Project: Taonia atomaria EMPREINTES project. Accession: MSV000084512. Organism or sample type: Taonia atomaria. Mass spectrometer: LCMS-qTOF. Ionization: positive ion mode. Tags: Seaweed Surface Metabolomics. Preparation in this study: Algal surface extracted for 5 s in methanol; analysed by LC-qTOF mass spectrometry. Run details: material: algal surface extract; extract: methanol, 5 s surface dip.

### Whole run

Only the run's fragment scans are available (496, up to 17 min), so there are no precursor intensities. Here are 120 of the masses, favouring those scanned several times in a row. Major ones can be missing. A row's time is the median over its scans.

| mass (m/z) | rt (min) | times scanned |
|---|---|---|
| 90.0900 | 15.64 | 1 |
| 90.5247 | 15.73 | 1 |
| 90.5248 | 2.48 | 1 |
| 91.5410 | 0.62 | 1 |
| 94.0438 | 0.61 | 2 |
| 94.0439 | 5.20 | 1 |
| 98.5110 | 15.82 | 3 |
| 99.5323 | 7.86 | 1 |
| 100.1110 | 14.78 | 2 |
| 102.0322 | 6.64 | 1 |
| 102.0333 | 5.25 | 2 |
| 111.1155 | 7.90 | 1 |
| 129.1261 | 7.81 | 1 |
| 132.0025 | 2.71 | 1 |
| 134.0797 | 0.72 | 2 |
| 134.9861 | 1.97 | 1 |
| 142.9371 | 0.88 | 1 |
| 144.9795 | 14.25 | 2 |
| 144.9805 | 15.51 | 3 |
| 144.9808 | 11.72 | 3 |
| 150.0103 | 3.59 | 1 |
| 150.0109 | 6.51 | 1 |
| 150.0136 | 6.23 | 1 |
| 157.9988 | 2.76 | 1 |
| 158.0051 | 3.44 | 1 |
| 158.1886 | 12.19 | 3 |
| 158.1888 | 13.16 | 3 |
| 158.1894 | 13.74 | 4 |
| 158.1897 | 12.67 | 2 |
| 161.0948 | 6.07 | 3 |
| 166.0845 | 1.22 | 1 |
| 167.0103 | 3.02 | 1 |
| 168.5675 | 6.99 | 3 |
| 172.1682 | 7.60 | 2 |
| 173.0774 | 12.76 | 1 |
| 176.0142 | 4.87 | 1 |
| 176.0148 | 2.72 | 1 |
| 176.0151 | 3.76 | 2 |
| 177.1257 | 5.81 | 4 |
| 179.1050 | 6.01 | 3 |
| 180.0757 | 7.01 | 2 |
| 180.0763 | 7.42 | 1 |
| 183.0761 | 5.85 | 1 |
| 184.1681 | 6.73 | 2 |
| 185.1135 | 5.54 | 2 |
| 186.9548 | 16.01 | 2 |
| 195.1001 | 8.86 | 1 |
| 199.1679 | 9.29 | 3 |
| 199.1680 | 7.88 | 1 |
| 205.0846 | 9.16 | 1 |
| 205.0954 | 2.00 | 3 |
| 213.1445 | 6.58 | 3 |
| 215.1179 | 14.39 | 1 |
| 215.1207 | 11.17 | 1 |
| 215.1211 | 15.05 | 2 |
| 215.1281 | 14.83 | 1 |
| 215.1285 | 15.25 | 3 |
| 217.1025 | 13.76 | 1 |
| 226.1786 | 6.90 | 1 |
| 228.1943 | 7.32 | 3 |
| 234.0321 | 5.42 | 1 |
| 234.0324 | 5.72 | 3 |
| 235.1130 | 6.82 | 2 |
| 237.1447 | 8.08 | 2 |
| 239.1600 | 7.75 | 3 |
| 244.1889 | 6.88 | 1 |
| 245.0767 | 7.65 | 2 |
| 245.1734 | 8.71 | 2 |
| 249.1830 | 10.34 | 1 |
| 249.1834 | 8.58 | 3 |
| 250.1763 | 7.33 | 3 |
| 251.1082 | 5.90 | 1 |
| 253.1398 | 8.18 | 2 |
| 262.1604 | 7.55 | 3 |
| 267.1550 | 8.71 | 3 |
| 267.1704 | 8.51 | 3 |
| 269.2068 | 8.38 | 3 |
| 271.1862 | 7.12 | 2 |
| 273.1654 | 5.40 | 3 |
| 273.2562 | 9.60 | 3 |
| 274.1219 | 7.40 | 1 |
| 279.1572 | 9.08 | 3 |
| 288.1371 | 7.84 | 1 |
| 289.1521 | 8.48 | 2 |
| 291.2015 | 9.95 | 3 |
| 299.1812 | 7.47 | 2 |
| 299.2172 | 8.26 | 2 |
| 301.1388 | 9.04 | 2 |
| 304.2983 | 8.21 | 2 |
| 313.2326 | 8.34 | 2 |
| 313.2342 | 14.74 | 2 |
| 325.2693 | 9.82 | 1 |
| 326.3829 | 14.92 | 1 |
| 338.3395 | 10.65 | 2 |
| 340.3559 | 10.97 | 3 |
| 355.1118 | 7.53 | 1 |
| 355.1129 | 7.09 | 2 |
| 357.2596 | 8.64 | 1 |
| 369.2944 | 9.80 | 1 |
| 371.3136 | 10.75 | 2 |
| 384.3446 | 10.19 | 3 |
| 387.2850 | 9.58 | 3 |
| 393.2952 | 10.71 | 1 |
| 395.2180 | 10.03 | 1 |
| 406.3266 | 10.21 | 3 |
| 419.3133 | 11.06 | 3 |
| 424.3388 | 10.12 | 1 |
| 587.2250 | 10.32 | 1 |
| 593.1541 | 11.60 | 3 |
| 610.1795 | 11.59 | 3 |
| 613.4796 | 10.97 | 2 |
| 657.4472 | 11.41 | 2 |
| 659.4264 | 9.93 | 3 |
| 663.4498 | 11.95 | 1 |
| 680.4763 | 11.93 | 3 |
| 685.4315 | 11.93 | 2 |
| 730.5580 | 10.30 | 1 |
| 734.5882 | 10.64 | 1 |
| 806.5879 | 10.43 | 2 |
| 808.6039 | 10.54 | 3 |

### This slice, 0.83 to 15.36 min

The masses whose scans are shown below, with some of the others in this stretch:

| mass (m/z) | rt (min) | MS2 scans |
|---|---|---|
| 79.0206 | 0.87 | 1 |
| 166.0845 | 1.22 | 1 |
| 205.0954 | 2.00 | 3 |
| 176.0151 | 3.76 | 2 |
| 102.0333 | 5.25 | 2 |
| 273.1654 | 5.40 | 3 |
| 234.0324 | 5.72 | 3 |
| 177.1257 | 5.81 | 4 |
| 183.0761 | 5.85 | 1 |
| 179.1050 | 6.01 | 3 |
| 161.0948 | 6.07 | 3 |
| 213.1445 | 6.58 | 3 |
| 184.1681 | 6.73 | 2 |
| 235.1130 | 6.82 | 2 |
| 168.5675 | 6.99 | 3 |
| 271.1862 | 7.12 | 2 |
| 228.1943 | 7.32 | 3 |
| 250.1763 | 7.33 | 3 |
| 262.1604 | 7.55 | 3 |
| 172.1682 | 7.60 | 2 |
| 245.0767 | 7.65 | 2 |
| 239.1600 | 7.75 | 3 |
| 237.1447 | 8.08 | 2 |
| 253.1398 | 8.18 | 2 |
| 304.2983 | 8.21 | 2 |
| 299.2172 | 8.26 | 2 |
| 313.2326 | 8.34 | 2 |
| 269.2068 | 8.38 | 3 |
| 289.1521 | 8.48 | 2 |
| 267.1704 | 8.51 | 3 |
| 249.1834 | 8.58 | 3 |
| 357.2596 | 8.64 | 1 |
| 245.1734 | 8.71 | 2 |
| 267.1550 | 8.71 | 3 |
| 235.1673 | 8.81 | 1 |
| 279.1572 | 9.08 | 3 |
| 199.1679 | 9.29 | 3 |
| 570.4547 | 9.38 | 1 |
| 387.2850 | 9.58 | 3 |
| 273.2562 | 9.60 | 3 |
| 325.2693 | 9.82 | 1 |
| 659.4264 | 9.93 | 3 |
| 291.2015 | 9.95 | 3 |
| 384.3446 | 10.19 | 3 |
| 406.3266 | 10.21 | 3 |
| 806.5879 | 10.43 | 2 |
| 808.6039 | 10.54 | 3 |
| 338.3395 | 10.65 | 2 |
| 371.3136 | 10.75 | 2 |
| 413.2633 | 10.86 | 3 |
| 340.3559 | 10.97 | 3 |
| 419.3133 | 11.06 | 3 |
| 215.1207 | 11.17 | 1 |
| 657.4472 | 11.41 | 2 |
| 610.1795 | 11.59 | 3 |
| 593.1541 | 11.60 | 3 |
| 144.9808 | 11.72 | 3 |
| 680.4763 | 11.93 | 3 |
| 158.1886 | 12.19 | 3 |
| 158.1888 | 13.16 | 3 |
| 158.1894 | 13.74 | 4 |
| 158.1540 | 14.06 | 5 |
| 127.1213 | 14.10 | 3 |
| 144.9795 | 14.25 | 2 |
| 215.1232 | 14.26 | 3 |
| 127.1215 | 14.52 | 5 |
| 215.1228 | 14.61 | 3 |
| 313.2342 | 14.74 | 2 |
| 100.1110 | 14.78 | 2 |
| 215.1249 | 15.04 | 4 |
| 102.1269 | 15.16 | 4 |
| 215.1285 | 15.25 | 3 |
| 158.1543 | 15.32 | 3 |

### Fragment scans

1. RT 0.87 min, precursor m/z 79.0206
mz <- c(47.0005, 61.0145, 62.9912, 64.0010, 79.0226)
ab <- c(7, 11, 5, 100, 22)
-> Ion formula C2H7OS+; adduct and structure open. This scan alone may not settle the call. Some main peaks are unassigned, so the spectrum may be mixed.

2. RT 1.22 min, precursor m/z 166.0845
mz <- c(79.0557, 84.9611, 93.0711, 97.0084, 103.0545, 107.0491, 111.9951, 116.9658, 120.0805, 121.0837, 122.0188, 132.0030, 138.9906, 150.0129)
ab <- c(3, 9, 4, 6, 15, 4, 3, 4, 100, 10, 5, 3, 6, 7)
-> Ion formula C9H12NO2+; adduct and structure open.
Peak assignments: m/z 120.0805 C8H10N+ (CH2O2 lost) | m/z 107.0491 C7H7O+ (C2H5NO lost) | m/z 103.0545 C8H7+ (CH5NO2 lost)
Structure candidates, most likely first: Cinnamic acid, O=C(O)C=Cc1ccccc1 as [M+NH4]+ 26% | Phenylalanine, NC(Cc1ccccc1)C(=O)O as [M+H]+ 10% | none of these 64%

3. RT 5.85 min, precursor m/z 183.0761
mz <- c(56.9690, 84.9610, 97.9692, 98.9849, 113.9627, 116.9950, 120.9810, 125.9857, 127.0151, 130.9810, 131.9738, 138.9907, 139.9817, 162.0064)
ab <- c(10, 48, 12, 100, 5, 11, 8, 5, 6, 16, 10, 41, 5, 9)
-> Ion C6H16O4P+, likely [M+H]+ of C6H15O4P; structure open. Some main peaks are unassigned, so the spectrum may be mixed.

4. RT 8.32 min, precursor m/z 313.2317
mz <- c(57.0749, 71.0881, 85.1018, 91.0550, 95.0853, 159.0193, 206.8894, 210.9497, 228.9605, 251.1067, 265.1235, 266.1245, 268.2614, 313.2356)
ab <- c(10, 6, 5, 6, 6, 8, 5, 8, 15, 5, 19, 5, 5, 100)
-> Fragments with one fitting formula: 95.0853 C7H11+, 91.0550 C7H7+, 85.1018 C6H13+. Often a marker: 91.0550 (benzyl or tropylium); isomers are possible.

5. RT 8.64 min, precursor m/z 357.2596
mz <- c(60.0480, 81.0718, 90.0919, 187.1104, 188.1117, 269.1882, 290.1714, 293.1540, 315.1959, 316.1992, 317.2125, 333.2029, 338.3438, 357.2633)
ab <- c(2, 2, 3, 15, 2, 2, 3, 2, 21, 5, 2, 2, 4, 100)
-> Fragments with one fitting formula: 90.0919 C4H12NO+.

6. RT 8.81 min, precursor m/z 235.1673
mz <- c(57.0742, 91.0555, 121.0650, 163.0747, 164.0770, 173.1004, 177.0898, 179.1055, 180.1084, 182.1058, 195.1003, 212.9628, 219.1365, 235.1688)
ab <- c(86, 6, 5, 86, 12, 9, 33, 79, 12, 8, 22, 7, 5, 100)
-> Ion C15H23O2+, likely [M+H]+ of C15H22O2; structure open.
Peak assignments: m/z 235.1688 C15H23O2+ (precursor) | m/z 219.1365 C14H19O2+ (CH4 lost) | m/z 179.1055 C11H15O2+ (C4H8 lost) | m/z 177.0898 C11H13O2+ (C4H10 lost) | m/z 163.0747 C10H11O2+ (C5H12 lost) | m/z 121.0650 C8H9O+ | m/z 91.0555 C7H7+
Structure candidates for C15H22O2 [M+H]+, most likely first: 3,5-Ditert-butyl-4-hydroxybenzaldehyde, CC(C)(C)c1cc(C=O)cc(C(C)(C)C)c1O 14% | 3,5-Di-tert-butylsalicylaldehyde, CC(C)(C)c1cc(C=O)c(O)c(C(C)(C)C)c1 11% | 3,5-Di-tert-butylbenzoic acid, CC(C)(C)c1cc(C(=O)O)cc(C(C)(C)C)c1 8% | none of these 67%

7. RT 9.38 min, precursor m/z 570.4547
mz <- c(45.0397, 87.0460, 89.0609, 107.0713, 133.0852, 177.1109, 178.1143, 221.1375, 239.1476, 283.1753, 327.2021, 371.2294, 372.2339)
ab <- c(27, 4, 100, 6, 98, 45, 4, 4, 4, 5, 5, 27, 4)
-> Ion C29H64NO9+, likely [M+NH4]+ of C29H60O9; structure open. Likely class: Organooxygen compounds.
Peak assignments: m/z 371.2294 C16H35O9+ | m/z 327.2021 C14H31O8+ | m/z 283.1753 C12H27O7+ | m/z 239.1476 C10H23O6+ | m/z 221.1375 C10H21O5+ | m/z 177.1109 C8H17O4+ | m/z 133.0852 C6H13O3+ | m/z 107.0713 C4H11O3+ | m/z 89.0609 C4H9O2+
Structure candidates for C29H60O9 [M+NH4]+, most likely first: CCCCCCCCCCCC(C)OCCOCCOCCOCCOCCOCCOCCOCCO 26% | CCCCCCCCCCCCCOCCOCCOCCOCCOCCOCCOCCOCCO 14% | CCCCCCCCCCC(CC)OCCOCCOCCOCCOCCOCCOCCOCCO (in silico) 4% | CCCCCCC(CCCCCC)OCCOCCOCCOCCOCCOCCOCCOCCO (in silico) 3% | none of these 53%

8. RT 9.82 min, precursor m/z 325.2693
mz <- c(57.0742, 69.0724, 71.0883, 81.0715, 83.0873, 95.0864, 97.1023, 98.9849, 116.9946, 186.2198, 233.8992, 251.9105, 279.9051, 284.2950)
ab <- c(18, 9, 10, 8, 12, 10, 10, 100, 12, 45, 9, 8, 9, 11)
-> Fragments with one fitting formula: 97.1023 C7H13+, 95.0864 C7H11+.

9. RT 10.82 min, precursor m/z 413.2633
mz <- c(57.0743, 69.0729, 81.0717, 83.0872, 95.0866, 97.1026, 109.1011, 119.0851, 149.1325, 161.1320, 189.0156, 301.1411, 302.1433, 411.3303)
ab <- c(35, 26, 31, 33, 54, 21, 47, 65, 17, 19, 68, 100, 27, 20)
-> Ion formula C24H38NaO4+; adduct and structure open.
Peak assignments: m/z 301.1411 C16H22NaO4+ | m/z 189.0156 C8H6NaO4+ | m/z 161.1320 C12H17+ | m/z 149.1325 C11H17+ | m/z 119.0851 C9H11+ | m/z 109.1011 C8H13+ | m/z 95.0866 C7H11+

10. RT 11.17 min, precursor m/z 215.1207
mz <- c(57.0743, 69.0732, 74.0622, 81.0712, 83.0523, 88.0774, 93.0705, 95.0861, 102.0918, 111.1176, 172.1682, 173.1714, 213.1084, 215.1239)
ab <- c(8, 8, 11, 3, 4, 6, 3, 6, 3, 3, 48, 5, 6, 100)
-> Fragments with one fitting formula: 111.1176 C8H15+, 95.0861 C7H11+, 93.0705 C7H9+, 81.0712 C6H9+.

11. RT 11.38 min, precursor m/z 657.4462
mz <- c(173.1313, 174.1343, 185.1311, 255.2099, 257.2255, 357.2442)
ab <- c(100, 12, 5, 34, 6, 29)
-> Ion C43H61O5+, likely [M+H]+ of C43H60O5; structure open. Likely class: Prenol lipids.
Peak assignments: m/z 357.2442 C23H33O3+ | m/z 257.2255 C19H29+ | m/z 255.2099 C19H27+ | m/z 185.1311 C14H17+ | m/z 173.1313 C13H17+
Structure candidates for C43H60O5 [M+H]+, most likely first: CC(C)c1ccc2c(c1)CCC1C(C)(OC(=O)CC(O)COC(=O)C3(C)CCCC4(C)c5ccc(C(C)C)cc5CCC34)CCCC21C 8% | CC(C)c1ccc2c(c1)CCC1C(C)(C(=O)OCC(O)COC(=O)C3(C)CCCC4(C)c5ccc(C(C)C)cc5CCC34)CCCC21C (in silico) 7% | CC(C)c1ccc2c(c1)CCC1C(C)(C(=O)OCC(CO)OC(=O)C3(C)CCCC4(C)c5ccc(C(C)C)cc5CCC34)CCCC21C (in silico) 5% | none of these 80%

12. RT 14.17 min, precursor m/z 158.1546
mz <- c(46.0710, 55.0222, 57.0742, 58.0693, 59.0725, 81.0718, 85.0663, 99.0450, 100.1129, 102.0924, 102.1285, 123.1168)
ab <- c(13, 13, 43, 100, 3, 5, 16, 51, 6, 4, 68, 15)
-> Fragments with one fitting formula: 102.1285 C6H16N+, 100.1129 C6H14N+.

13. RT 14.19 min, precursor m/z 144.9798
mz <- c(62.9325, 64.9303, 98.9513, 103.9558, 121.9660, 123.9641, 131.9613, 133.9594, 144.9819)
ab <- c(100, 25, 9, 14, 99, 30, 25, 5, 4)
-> Likely inorganic or metal-containing ion.

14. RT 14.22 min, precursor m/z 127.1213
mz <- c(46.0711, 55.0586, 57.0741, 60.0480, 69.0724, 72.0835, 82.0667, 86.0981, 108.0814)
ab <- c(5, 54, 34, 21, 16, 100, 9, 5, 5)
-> Ion formula probably C7H15N2+. This scan alone may not settle the call. Some main peaks are unassigned, so the spectrum may be mixed.

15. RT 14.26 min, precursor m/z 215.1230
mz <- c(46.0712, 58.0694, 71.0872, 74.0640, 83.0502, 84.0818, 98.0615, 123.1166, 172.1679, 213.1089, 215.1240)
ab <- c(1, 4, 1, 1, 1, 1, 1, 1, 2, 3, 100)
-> Fragments with one fitting formula: 84.0818 C5H10N+, 83.0502 C5H7O+.

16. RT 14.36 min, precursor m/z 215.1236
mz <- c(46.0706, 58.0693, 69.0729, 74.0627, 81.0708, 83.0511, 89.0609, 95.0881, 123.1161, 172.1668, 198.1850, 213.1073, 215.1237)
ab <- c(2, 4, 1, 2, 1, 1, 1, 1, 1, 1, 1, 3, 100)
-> Fragments with one fitting formula: 81.0708 C6H9+.

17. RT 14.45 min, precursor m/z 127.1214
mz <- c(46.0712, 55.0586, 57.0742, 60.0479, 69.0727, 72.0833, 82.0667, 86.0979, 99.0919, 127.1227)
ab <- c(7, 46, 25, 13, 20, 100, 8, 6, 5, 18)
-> Ion formula probably C7H15N2+. This scan alone may not settle the call. Some main peaks are unassigned, so the spectrum may be mixed.

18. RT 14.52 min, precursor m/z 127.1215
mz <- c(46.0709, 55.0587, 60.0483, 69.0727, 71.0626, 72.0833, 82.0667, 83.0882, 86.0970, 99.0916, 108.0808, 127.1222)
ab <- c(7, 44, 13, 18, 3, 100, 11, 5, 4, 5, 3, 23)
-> Ion formula probably C7H15N2+. This scan alone may not settle the call. Some main peaks are unassigned, so the spectrum may be mixed.

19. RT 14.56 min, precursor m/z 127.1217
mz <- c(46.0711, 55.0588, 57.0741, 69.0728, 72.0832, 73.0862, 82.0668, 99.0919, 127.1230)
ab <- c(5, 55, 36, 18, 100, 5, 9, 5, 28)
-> Ion formula probably C7H15N2+. This scan alone may not settle the call. Some main peaks are unassigned, so the spectrum may be mixed.

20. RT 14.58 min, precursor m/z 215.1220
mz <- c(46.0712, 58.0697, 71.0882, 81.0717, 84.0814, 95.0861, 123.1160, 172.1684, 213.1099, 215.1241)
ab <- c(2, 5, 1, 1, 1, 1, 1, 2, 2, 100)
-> Fragments with one fitting formula: 95.0861 C7H11+, 84.0814 C5H10N+.

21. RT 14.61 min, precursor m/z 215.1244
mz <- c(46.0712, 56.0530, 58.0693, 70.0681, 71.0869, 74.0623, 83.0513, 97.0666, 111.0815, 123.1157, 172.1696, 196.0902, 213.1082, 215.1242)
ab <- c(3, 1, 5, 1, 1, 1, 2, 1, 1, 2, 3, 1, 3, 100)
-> Fragments with one fitting formula: 71.0869 C5H11+.

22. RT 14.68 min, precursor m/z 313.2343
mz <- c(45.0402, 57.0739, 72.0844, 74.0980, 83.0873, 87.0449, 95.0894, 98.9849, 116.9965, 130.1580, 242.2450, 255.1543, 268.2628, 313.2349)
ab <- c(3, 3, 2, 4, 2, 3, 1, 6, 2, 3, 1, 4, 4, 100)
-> Ion formula probably C18H33O4+. The call may need more than this one scan.

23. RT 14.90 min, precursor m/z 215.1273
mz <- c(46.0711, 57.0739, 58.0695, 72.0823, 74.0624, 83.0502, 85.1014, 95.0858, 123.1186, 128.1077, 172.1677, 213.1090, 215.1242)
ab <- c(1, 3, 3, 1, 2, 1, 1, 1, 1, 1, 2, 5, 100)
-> Fragments with one fitting formula: 95.0858 C7H11+, 85.1014 C6H13+, 83.0502 C5H7O+.

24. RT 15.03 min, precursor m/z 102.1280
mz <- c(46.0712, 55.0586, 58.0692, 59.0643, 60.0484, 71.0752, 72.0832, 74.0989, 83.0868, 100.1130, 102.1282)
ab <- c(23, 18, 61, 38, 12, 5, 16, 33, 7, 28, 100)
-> Ion formula probably C6H16N+. Some main peaks are unassigned, so the spectrum may be mixed.

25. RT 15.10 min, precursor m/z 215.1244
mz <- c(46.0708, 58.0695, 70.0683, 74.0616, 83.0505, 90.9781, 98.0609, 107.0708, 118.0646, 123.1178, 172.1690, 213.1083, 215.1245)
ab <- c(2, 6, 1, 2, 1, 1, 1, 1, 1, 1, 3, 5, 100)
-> Fragments with one fitting formula: 107.0708 C4H11O3+.

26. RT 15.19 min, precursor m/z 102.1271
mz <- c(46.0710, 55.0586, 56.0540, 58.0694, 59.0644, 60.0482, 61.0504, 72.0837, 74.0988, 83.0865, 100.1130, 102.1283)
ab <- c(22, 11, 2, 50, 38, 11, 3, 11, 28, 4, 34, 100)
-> Ion formula C6H16N+; adduct and structure open. This scan alone may not settle the call. Some main peaks are unassigned, so the spectrum may be mixed.

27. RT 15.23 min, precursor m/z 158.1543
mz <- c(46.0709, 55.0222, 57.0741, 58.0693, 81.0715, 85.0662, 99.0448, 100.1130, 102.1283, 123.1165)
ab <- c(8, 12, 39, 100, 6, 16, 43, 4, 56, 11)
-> Ion formula probably C9H20NO+. This scan alone may not settle the call. Some main peaks are unassigned, so the spectrum may be mixed.

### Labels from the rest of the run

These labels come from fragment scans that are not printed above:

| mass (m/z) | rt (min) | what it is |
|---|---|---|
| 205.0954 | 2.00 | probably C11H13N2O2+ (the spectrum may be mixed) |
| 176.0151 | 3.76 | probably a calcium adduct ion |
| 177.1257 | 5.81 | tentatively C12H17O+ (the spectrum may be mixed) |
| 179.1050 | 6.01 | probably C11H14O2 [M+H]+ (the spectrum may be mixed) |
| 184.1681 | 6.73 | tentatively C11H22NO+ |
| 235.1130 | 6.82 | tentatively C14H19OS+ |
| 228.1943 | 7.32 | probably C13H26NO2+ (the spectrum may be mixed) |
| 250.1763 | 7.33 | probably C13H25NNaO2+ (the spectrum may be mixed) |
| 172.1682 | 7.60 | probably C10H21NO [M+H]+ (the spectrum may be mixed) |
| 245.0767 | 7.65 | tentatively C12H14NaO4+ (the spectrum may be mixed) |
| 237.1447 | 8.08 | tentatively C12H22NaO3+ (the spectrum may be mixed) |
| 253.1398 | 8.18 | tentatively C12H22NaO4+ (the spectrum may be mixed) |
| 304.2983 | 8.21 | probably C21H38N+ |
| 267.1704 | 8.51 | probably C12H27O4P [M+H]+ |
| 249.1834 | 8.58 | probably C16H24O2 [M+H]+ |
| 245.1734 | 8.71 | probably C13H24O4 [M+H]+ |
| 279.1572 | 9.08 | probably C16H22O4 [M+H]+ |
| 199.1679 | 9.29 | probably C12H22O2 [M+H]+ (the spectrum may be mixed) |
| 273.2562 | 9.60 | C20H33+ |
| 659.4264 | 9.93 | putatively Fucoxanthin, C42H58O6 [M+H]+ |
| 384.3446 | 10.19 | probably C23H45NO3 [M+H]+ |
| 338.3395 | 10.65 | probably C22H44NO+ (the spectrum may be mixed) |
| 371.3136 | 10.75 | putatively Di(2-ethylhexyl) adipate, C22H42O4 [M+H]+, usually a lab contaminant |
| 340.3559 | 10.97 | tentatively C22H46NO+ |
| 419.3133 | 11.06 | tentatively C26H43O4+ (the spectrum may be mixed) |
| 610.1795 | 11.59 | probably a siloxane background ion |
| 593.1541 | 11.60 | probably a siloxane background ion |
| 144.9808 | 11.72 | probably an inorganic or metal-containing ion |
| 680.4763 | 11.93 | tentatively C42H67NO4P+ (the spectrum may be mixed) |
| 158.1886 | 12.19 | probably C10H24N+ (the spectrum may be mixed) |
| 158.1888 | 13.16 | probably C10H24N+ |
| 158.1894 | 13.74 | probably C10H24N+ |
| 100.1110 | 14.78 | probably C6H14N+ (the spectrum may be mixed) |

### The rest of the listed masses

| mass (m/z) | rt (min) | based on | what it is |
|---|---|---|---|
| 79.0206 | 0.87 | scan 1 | probably C2H7OS+ (the spectrum may be mixed) |
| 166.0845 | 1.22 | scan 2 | C9H12NO2+ |
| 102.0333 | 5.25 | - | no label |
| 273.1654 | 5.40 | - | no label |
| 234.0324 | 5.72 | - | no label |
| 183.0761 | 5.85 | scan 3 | probably C6H15O4P [M+H]+ (the spectrum may be mixed) |
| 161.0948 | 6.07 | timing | probably [M+H-H2O]+ of the molecule that gives 179.1050 (C11H14O2) |
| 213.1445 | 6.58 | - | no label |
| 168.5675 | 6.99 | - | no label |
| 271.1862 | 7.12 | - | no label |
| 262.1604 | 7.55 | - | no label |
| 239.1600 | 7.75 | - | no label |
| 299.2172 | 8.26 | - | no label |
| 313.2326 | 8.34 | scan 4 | no label |
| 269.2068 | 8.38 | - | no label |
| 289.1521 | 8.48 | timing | probably [M+Na]+ of the molecule that gives 267.1704 (C12H27O4P) |
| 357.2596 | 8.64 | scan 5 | no label |
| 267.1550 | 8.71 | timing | probably [M+Na]+ of the molecule that gives 245.1734 (C13H24O4) |
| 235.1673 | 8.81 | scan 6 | probably C15H22O2 [M+H]+ |
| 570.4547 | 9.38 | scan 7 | probably C29H60O9 [M+NH4]+ |
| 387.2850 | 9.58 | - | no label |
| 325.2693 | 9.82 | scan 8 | no label |
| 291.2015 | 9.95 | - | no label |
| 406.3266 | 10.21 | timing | probably [M+Na]+ of the molecule that gives 384.3446 (C23H45NO3) |
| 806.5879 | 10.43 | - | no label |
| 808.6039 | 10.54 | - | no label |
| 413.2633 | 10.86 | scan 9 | C24H38NaO4+ |
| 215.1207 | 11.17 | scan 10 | no label |
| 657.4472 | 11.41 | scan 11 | probably C43H60O5 [M+H]+ |
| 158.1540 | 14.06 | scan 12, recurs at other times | no label (perhaps background, or a peak's tail) |
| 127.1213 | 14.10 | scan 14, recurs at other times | tentatively C7H15N2+ (the spectrum may be mixed) (perhaps background, or a peak's tail) |
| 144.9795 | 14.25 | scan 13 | probably an inorganic or metal-containing ion |
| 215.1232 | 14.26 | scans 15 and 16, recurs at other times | no label (perhaps background, or a peak's tail) |
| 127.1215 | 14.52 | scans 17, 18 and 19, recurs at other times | tentatively C7H15N2+ (the spectrum may be mixed) (perhaps background, or a peak's tail) |
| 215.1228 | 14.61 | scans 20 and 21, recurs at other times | no label (perhaps background, or a peak's tail) |
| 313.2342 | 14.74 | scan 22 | tentatively C18H33O4+ |
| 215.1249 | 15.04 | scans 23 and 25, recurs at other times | no label (perhaps background, or a peak's tail) |
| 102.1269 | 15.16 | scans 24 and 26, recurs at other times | tentatively C6H16N+ (the spectrum may be mixed) (perhaps background, or a peak's tail) |
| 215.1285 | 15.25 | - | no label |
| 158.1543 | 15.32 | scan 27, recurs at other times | tentatively C9H20NO+ (the spectrum may be mixed) (perhaps background, or a peak's tail) |

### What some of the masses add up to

- At 6.01 min, 2 masses probably come from one molecule, C11H14O2: 179.1050 [M+H]+ and 161.0948 [M+H-H2O]+.
- At 8.51 min, 2 masses probably come from one molecule, C12H27O4P: 267.1704 [M+H]+ and 289.1521 [M+Na]+.
- At 8.71 min, 2 masses probably come from one molecule, C13H24O4: 245.1734 [M+H]+ and 267.1550 [M+Na]+.
- At 10.19 min, 2 masses probably come from one molecule, C23H45NO3: 384.3446 [M+H]+ and 406.3266 [M+Na]+.